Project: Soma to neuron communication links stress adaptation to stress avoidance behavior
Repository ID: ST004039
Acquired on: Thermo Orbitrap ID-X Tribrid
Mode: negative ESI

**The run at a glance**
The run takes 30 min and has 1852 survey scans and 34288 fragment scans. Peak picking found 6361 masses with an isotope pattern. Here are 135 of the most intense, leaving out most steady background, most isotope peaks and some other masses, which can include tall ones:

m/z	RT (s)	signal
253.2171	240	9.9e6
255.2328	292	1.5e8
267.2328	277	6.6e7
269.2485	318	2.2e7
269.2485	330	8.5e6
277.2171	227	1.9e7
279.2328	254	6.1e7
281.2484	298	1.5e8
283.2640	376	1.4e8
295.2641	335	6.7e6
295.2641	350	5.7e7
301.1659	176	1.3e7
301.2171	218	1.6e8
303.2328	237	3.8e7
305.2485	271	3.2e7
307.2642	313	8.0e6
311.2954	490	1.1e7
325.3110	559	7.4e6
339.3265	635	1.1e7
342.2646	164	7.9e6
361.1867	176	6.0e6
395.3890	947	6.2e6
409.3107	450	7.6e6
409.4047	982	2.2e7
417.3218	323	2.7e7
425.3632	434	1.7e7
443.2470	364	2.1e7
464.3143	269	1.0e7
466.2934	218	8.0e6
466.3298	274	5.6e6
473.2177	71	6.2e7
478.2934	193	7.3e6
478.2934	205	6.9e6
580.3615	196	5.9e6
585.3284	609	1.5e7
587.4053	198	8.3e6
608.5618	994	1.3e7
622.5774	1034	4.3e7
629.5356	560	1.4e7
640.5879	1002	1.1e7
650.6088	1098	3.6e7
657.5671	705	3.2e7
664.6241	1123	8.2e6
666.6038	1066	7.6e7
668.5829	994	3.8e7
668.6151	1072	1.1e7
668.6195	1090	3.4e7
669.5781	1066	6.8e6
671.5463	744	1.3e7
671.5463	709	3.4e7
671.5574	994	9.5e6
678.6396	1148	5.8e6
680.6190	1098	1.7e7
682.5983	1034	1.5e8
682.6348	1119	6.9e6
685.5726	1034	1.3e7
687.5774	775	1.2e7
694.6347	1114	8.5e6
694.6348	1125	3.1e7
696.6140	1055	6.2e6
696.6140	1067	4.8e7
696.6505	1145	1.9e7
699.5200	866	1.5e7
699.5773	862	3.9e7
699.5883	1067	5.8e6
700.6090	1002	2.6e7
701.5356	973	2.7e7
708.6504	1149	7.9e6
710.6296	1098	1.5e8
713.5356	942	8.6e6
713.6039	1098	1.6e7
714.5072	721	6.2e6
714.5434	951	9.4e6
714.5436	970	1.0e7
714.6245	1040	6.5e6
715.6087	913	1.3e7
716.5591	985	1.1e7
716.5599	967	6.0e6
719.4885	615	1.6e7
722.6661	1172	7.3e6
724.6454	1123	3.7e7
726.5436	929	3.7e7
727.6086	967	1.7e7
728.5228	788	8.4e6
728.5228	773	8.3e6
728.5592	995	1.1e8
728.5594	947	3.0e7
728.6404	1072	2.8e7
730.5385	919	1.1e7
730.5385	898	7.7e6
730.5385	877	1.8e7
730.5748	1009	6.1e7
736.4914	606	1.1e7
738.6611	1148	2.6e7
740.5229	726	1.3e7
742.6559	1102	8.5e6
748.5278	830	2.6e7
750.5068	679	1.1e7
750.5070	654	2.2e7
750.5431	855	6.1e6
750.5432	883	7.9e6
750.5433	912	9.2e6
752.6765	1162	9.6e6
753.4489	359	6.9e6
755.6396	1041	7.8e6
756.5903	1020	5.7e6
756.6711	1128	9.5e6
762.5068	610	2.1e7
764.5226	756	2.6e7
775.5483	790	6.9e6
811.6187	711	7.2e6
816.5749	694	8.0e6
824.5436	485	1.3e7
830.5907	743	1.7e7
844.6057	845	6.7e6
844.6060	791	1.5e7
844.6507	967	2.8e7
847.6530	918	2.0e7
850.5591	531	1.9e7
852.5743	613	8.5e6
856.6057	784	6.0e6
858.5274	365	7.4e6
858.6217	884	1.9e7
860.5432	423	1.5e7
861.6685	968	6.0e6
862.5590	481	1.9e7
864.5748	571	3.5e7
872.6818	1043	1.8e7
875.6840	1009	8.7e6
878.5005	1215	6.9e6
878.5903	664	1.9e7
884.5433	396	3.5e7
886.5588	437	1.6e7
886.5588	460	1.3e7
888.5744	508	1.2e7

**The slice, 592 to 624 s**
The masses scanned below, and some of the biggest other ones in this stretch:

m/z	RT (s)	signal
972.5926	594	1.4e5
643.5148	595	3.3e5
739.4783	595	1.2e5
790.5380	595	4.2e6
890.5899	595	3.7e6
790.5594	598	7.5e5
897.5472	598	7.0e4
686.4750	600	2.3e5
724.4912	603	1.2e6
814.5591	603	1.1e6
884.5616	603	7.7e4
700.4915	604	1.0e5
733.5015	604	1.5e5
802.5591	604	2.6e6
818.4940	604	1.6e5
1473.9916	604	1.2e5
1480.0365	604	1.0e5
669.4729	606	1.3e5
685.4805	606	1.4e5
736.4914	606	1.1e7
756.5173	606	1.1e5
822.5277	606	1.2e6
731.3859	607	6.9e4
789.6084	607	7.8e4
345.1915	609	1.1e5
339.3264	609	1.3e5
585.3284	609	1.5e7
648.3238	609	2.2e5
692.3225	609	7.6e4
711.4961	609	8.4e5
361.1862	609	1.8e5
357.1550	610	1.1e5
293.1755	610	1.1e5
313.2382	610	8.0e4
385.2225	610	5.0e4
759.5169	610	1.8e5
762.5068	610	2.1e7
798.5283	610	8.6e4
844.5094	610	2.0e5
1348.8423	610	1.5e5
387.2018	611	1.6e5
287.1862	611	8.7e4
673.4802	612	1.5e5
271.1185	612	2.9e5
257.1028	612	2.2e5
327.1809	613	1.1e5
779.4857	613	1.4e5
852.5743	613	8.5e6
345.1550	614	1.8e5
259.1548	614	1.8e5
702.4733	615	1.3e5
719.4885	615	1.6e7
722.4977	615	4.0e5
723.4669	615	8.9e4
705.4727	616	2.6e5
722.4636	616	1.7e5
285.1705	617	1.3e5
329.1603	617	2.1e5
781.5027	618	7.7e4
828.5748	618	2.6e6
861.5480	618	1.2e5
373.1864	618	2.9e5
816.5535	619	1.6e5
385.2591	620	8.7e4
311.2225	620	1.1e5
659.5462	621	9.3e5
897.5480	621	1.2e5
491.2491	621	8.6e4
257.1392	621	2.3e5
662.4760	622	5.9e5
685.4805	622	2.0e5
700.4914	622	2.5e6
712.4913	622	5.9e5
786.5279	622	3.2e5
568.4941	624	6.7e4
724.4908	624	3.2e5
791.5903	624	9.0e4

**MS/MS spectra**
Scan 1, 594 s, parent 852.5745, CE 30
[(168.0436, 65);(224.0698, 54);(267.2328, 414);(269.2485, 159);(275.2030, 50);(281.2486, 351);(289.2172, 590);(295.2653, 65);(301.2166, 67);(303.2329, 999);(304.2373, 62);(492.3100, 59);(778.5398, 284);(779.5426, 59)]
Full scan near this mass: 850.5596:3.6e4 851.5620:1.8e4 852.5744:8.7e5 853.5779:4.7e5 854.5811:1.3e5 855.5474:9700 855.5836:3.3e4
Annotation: Fragments are those of a phosphatidylcholine. Mass fits PC 37:5, C45H80NO8P, as [M+CH3COO]-.
Fragment ions:
778.5398 C44H77NO8P-
492.3100 C24H47NO7P-
303.2329 C20H31O2-
301.2166 C20H29O2-
289.2172 C19H29O2-
281.2486 C18H33O2-
269.2485 C17H33O2-
267.2328 C17H31O2-
224.0698 C7H15NO5P-
168.0436 C4H11NO4P-

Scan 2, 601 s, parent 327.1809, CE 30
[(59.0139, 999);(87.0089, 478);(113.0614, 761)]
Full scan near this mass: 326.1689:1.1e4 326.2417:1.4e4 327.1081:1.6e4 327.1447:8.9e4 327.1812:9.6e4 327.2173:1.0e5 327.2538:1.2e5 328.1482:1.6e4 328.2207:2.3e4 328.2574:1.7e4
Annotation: Ion formula probably C17H27O6-. The spectrum may be mixed.
Fragment ions:
113.0614 C6H9O2-
87.0089 C3H3O3-
59.0139 C2H3O2-

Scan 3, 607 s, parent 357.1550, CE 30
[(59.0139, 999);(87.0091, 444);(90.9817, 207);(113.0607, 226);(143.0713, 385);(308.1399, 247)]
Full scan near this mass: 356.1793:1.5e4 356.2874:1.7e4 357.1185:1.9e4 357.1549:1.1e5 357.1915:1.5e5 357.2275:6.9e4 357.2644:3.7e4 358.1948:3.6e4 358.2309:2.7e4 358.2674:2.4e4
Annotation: Ion formula C17H25O8-; adduct and structure open.
Fragment ions:
143.0713 C7H11O3-
113.0607 C6H9O2-
87.0091 C3H3O3-
59.0139 C2H3O2-

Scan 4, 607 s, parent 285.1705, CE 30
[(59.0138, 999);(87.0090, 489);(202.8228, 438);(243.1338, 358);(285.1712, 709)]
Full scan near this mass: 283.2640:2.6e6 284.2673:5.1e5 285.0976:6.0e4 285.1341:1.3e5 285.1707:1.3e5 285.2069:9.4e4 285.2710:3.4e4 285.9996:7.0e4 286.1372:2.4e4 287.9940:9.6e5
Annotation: Ion formula C15H25O5-; adduct and structure open.
Fragment ions:
285.1712 precursor
87.0090 C3H3O3-
59.0138 C2H3O2-

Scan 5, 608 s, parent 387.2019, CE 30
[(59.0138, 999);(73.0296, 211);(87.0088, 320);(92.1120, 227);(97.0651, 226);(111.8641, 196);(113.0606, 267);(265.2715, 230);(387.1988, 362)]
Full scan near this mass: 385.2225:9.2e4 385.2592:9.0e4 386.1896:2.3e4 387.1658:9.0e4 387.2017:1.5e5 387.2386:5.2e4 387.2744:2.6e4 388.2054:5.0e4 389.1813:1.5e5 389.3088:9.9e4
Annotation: Ion formula C19H31O8-; adduct and structure open.
Fragment ions:
387.1988 precursor
113.0606 C6H9O2-
97.0651 C6H9O-
87.0088 C3H3O3-
73.0296 C3H5O2-
59.0138 C2H3O2-

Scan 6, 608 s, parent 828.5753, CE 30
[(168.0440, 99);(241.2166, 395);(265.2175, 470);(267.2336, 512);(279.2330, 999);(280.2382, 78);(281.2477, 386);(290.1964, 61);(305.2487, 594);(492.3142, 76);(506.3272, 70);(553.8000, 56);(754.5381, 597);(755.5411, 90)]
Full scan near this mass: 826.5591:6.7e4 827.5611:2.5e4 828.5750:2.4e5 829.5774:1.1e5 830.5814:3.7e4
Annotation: PC 35:3, C43H80NO8P, [M+CH3COO]-; phosphatidylcholine by its class-specific fragments.
Fragment ions:
754.5381 C42H77NO8P-
305.2487 C20H33O2-
290.1964 C14H28NO5-
281.2477 C18H33O2-
279.2330 C18H31O2-
267.2336 C17H31O2-
265.2175 C17H29O2-
241.2166 C15H29O2-
168.0440 C4H11NO4P-

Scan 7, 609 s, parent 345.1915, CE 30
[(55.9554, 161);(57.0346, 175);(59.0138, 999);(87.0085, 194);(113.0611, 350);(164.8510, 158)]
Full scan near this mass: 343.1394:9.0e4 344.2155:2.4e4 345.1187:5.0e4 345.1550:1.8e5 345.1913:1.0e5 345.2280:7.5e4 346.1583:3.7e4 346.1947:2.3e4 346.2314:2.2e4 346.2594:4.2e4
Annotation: Ion formula C17H29O7-; adduct and structure open.
Fragment ions:
113.0611 C6H9O2-
87.0085 C3H3O3-
59.0138 C2H3O2-
57.0346 C3H5O-

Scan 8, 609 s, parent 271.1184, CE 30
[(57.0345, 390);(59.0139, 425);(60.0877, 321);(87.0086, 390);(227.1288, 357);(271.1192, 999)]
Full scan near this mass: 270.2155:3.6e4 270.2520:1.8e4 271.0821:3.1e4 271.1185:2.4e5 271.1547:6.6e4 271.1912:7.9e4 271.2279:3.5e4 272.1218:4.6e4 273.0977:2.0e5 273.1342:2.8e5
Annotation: Ion formula C13H19O6-; adduct and structure open.
Structure candidates for C13H20O6 [M-H]-, most likely first:
O=CC1C=CCC(C2OC(CO)C(O)C(O)C2O)C1 (0.09)
3,11-dioxotridecanedioic acid, O=C(O)CC(=O)CCCCCCCC(=O)CC(=O)O (0.04)
2,8-bis(2-hydroxyethyl)nona-2,7-dienedioic acid, O=C(O)C(=CCCCC=C(CCO)C(=O)O)CCO (0.04)
Asperitaconic acid B, C=C(C(=O)O)C(CCCCCCOC(C)=O)C(=O)O (0.04)
not listed (0.79)
Fragment ions:
271.1192 precursor
227.1288 C12H19O4-
87.0086 C3H3O3-
59.0139 C2H3O2-
57.0345 C3H5O-

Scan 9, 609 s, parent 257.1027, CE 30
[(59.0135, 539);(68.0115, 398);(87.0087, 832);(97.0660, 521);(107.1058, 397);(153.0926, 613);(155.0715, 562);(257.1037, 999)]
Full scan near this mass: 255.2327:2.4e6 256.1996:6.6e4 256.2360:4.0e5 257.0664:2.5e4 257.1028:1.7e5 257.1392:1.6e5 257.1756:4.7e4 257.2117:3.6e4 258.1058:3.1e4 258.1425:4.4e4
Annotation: Ion formula C12H17O6-; adduct and structure open.
Fragment ions:
257.1037 precursor
155.0715 C8H11O3-
153.0926 C9H13O2-
97.0660 C6H9O-
87.0087 C3H3O3-
59.0135 C2H3O2-

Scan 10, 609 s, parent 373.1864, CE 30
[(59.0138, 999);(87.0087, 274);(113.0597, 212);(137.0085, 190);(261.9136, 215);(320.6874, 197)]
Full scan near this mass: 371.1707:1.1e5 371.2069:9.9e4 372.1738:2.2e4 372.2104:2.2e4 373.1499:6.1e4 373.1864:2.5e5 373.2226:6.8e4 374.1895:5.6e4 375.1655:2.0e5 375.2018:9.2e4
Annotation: Ion formula C18H29O8-; adduct and structure open.
Fragment ions:
137.0085 C3H5O6-
87.0087 C3H3O3-
59.0138 C2H3O2-

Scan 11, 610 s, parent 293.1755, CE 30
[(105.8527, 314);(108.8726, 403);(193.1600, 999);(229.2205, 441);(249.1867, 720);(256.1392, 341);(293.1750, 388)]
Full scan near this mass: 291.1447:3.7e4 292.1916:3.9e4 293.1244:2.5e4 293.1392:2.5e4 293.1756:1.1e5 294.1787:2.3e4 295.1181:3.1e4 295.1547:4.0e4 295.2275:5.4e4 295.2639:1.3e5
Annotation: Ion formula C17H25O4-; adduct and structure open.
Fragment ions:
293.1750 precursor
249.1867 C16H25O2-
193.1600 C13H21O-

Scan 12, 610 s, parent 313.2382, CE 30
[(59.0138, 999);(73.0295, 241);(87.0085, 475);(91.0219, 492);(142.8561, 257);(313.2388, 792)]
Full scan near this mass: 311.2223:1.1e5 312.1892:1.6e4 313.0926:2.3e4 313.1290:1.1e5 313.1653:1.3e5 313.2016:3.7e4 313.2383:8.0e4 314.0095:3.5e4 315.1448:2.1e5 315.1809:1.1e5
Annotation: Ion formula C18H33O4-; adduct and structure open.
Fragment ions:
313.2388 precursor
87.0085 C3H3O3-
73.0295 C3H5O2-
59.0138 C2H3O2-

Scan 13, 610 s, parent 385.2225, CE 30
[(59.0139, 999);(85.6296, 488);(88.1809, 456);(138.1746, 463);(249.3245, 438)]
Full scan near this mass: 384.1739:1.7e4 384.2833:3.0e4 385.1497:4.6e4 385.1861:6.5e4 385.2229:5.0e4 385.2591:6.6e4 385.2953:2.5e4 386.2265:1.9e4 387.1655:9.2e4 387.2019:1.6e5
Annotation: Ion formula probably C20H33O7-. A better scan would help confirm this. Much of the strong signal is not assigned to this ion. The spectrum may be mixed.

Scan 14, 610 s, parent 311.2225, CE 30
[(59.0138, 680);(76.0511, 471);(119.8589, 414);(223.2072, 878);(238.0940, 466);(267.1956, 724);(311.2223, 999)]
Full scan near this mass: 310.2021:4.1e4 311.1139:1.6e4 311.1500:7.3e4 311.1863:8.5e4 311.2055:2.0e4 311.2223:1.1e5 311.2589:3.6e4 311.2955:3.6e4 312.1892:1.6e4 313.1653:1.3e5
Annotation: Ion formula C18H31O4-; adduct and structure open. May be an in-source fragment.
Fragment ions:
311.2223 precursor
267.1956 C16H27O3-
223.2072 C15H27O-
59.0138 C2H3O2-

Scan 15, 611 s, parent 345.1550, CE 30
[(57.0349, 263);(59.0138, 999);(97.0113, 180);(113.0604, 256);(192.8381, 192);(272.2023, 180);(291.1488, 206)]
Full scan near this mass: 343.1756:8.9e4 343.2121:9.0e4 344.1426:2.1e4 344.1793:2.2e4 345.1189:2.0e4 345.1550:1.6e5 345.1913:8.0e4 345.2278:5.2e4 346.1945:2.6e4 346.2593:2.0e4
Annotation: Ion formula C16H25O8-; adduct and structure open.
Fragment ions:
113.0604 C6H9O2-
59.0138 C2H3O2-
57.0349 C3H5O-

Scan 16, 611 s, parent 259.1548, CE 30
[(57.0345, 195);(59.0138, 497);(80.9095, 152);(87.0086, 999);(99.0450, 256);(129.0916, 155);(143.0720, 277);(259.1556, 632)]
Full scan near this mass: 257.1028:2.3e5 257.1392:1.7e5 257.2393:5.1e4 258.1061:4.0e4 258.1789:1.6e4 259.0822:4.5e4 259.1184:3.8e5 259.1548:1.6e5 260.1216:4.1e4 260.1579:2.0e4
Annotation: Ion formula C13H23O5-; adduct and structure open.
Fragment ions:
259.1556 precursor
143.0720 C7H11O3-
129.0916 C7H13O2-
99.0450 C5H7O2-
87.0086 C3H3O3-
59.0138 C2H3O2-
57.0345 C3H5O-

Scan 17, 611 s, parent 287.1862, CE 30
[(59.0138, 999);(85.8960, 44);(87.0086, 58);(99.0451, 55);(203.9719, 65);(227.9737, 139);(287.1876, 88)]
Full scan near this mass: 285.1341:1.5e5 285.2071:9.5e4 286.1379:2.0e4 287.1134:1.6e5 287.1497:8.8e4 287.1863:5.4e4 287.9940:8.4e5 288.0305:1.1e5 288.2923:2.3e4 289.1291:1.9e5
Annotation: Ion formula C15H27O5-; adduct and structure open. Another ion of the same compound would help confirm this.
Fragment ions:
287.1876 precursor
99.0451 C5H7O2-
87.0086 C3H3O3-
59.0138 C2H3O2-

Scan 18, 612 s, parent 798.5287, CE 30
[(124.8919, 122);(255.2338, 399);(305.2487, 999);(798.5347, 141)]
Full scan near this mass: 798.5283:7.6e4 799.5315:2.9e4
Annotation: Ion formula probably C43H77NO10P-.
Fragment ions:
798.5347 precursor
305.2487 C20H33O2-
255.2338 C16H31O2-

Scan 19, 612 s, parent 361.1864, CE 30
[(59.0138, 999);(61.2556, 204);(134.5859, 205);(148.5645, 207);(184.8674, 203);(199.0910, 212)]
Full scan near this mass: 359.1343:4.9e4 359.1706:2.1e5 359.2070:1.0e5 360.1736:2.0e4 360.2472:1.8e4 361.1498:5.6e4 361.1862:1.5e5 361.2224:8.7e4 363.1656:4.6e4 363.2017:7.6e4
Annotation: Ion formula C17H29O8-; adduct and structure open. Much of the strong signal is not assigned to this ion.

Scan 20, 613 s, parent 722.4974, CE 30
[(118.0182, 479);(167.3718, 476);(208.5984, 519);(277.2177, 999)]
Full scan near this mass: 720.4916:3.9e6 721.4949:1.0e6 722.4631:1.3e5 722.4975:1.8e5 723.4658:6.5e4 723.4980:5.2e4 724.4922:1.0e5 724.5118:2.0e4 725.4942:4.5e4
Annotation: A weak lead: PE 30:0, C35H70NO8P, [M+CH3COO]-. Another ion of the same compound would help confirm this.
Fragment ions:
277.2177 C18H29O2-

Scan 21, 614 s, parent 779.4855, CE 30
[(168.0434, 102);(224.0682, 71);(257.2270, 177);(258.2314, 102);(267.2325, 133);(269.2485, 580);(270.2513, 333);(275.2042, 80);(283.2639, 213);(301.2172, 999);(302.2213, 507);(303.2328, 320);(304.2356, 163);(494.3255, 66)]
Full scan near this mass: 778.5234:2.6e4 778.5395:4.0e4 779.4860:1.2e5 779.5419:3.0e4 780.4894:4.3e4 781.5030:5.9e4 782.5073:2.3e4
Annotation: Likely formula C43H73O10P ([M-H]-, ion C43H72O10P-).
Fragment ions:
303.2328 C20H31O2-
301.2172 C20H29O2-
283.2639 C18H35O2-
269.2485 C17H33O2-
267.2325 C17H31O2-
257.2270 C19H29-
168.0434 C8H8O4-•

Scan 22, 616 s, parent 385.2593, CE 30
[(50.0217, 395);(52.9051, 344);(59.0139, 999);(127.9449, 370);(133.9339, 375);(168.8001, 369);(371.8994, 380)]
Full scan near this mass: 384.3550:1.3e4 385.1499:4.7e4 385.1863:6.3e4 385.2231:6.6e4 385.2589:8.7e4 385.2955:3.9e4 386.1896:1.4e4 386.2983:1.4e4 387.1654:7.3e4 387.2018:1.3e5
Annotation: Ion formula probably C21H37O6-. A better scan would help confirm this. Much of the strong signal is not assigned to this ion. The spectrum may be mixed.

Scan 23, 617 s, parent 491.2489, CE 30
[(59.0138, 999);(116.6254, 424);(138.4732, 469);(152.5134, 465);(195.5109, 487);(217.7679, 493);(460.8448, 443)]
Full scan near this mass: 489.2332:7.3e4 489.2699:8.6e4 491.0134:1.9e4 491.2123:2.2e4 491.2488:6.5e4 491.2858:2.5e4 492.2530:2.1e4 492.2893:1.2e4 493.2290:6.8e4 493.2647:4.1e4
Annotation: Ion formula probably C23H39O11-. Another ion of the same compound would help confirm this. Much of the strong signal is not assigned to this ion. The spectrum may be mixed.

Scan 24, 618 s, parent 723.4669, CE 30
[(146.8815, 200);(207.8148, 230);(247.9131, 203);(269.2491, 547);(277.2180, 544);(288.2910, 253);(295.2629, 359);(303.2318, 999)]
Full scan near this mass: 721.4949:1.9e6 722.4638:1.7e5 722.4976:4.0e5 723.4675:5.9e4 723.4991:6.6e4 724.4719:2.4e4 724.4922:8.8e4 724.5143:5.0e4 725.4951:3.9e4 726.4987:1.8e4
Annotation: Candidate ion formulas, none certain: C34H68N4O10P- 0.52. If C34H68N4O10P-: fragments: 288.2910 C17H38NO2-, 277.2180 C18H29O2-, 269.2491 C17H33O2-. The spectrum may be mixed.

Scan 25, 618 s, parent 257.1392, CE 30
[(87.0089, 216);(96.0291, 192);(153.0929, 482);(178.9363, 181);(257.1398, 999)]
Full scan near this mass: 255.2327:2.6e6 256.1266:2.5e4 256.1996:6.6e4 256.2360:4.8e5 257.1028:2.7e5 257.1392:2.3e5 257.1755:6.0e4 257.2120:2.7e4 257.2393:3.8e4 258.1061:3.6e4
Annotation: Ion formula C13H21O5-; adduct and structure open. A better scan would help confirm this. The spectrum may be mixed.
Fragment ions:
257.1398 precursor
153.0929 C9H13O2-
87.0089 C3H3O3-

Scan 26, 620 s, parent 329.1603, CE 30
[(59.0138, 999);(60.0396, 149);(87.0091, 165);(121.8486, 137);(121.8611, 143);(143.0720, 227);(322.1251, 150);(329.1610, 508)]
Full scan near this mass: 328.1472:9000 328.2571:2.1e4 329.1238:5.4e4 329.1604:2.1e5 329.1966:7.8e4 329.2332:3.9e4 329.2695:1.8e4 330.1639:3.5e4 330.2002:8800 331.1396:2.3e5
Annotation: Ion formula C16H25O7-; adduct and structure open. A better scan would help confirm this.
Fragment ions:
329.1610 precursor
143.0720 C7H11O3-
87.0091 C3H3O3-
59.0138 C2H3O2-

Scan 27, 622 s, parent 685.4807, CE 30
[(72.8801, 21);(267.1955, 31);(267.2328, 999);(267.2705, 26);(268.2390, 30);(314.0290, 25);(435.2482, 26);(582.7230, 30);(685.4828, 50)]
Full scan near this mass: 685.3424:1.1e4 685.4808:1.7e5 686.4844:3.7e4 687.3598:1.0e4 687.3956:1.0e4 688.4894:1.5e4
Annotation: Ion formula C38H70O8P-; adduct and structure open. A better scan would help confirm this.
Structure candidates for C38H71O8P [M-H]-, most likely first:
CCCCCCC=CCCCCCCCC(=O)OCC(COP(=O)(O)OCC)OC(=O)CCCCCCCC=CCCCCCCC (0.12)
CCCCCCCC=CCCCCCCCC(=O)OCC(COP(=O)(O)OC)OC(=O)CCCCCCCC=CCCCCCCC (0.09)
not listed (0.79)
Fragment ions:
685.4828 precursor
267.2328 C17H31O2-

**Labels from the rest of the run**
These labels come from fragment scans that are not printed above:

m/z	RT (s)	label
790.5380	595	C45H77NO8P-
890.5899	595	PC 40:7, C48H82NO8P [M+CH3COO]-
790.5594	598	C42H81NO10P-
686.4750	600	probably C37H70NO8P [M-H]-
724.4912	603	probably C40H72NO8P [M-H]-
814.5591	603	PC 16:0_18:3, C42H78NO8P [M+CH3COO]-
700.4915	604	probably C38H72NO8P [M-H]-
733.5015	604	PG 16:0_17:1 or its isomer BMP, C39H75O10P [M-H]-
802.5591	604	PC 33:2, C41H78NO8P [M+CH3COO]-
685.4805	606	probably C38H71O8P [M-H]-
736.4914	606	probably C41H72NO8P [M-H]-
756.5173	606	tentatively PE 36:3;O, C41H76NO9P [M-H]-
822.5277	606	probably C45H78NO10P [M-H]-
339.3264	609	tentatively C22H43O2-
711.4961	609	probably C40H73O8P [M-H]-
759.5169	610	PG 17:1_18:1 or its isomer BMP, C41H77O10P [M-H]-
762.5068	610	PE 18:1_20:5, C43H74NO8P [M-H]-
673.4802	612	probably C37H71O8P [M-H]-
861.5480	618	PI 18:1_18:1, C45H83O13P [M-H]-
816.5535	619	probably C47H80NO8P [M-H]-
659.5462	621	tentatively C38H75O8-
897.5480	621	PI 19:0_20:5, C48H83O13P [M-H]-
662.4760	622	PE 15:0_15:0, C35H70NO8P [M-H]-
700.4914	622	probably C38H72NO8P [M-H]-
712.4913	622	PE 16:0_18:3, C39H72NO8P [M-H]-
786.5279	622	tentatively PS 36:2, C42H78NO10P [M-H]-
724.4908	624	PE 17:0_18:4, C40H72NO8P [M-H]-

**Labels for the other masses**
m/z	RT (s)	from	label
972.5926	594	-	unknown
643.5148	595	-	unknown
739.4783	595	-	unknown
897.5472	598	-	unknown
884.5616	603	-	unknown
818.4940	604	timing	probably [M-H+CH3COONa]- of the molecule that gives 736.4914 (C41H72NO8P)
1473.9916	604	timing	probably [2M-H]- of the molecule that gives 736.4914 (C41H72NO8P)
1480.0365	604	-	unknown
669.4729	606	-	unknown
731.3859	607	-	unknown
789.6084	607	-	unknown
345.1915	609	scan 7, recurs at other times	C17H29O7- (perhaps background, or a peak's tail)
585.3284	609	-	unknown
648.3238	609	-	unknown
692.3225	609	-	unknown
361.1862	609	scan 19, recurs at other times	probably C17H29O8- (the spectrum may be mixed) (perhaps background, or a peak's tail)
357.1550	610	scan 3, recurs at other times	C17H25O8- (perhaps background, or a peak's tail)
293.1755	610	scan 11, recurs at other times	C17H25O4- (perhaps background, or a peak's tail)
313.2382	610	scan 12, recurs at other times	C18H33O4- (perhaps background, or a peak's tail)
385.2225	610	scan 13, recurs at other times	tentatively C20H33O7- (the spectrum may be mixed) (perhaps background, or a peak's tail)
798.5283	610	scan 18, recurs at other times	tentatively C43H77NO10P- (perhaps background, or a peak's tail)
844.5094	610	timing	probably [M-H+CH3COONa]- of the molecule that gives 762.5068 (PE 18:1_20:5)
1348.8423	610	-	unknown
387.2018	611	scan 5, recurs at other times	C19H31O8- (perhaps background, or a peak's tail)
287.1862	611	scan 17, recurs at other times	probably C15H27O5- (perhaps background, or a peak's tail)
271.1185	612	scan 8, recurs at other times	C13H19O6- (perhaps background, or a peak's tail)
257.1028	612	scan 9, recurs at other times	C12H17O6- (perhaps background, or a peak's tail)
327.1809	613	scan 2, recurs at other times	tentatively C17H27O6- (the spectrum may be mixed) (perhaps background, or a peak's tail)
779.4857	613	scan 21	probably C43H73O10P [M-H]-
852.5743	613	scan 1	PC 37:5, C45H80NO8P [M+CH3COO]-
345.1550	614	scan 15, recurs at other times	C16H25O8- (perhaps background, or a peak's tail)
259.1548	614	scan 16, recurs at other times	C13H23O5- (perhaps background, or a peak's tail)
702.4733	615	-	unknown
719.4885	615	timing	probably [M+HCOO]- of the molecule that gives 673.4802 (C37H71O8P)
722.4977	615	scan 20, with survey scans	probably an isotope peak of 719.4885, and not the ion that its scan alone suggests
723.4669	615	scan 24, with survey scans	probably an isotope peak of 722.4636
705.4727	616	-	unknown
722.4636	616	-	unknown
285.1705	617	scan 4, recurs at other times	C15H25O5- (perhaps background, or a peak's tail)
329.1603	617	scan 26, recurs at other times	probably C16H25O7- (perhaps background, or a peak's tail)
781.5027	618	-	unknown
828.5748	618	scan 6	PC 35:3, C43H80NO8P [M+CH3COO]-
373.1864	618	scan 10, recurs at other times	C18H29O8- (perhaps background, or a peak's tail)
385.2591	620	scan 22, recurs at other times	tentatively C21H37O6- (the spectrum may be mixed) (perhaps background, or a peak's tail)
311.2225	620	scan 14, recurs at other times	C18H31O4- (perhaps background, or a peak's tail)
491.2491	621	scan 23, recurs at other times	tentatively C23H39O11- (the spectrum may be mixed) (perhaps background, or a peak's tail)
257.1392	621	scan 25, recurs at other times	probably C13H21O5- (the spectrum may be mixed) (perhaps background, or a peak's tail)
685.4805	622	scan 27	probably C38H70O8P-
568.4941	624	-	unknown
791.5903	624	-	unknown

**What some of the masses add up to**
- At 606 s, 3 masses probably come from one molecule, C41H72NO8P: 736.4914 [M-H]-, 818.4940 [M-H+CH3COONa]- and 1473.9916 [2M-H]-.
- At 610 s, 2 masses probably come from one molecule, PE 18:1_20:5 (C43H74NO8P): 762.5068 [M-H]- and 844.5094 [M-H+CH3COONa]-.
- At 612 s, 2 masses probably come from one molecule, C37H71O8P: 673.4802 [M-H]- and 719.4885 [M+HCOO]-.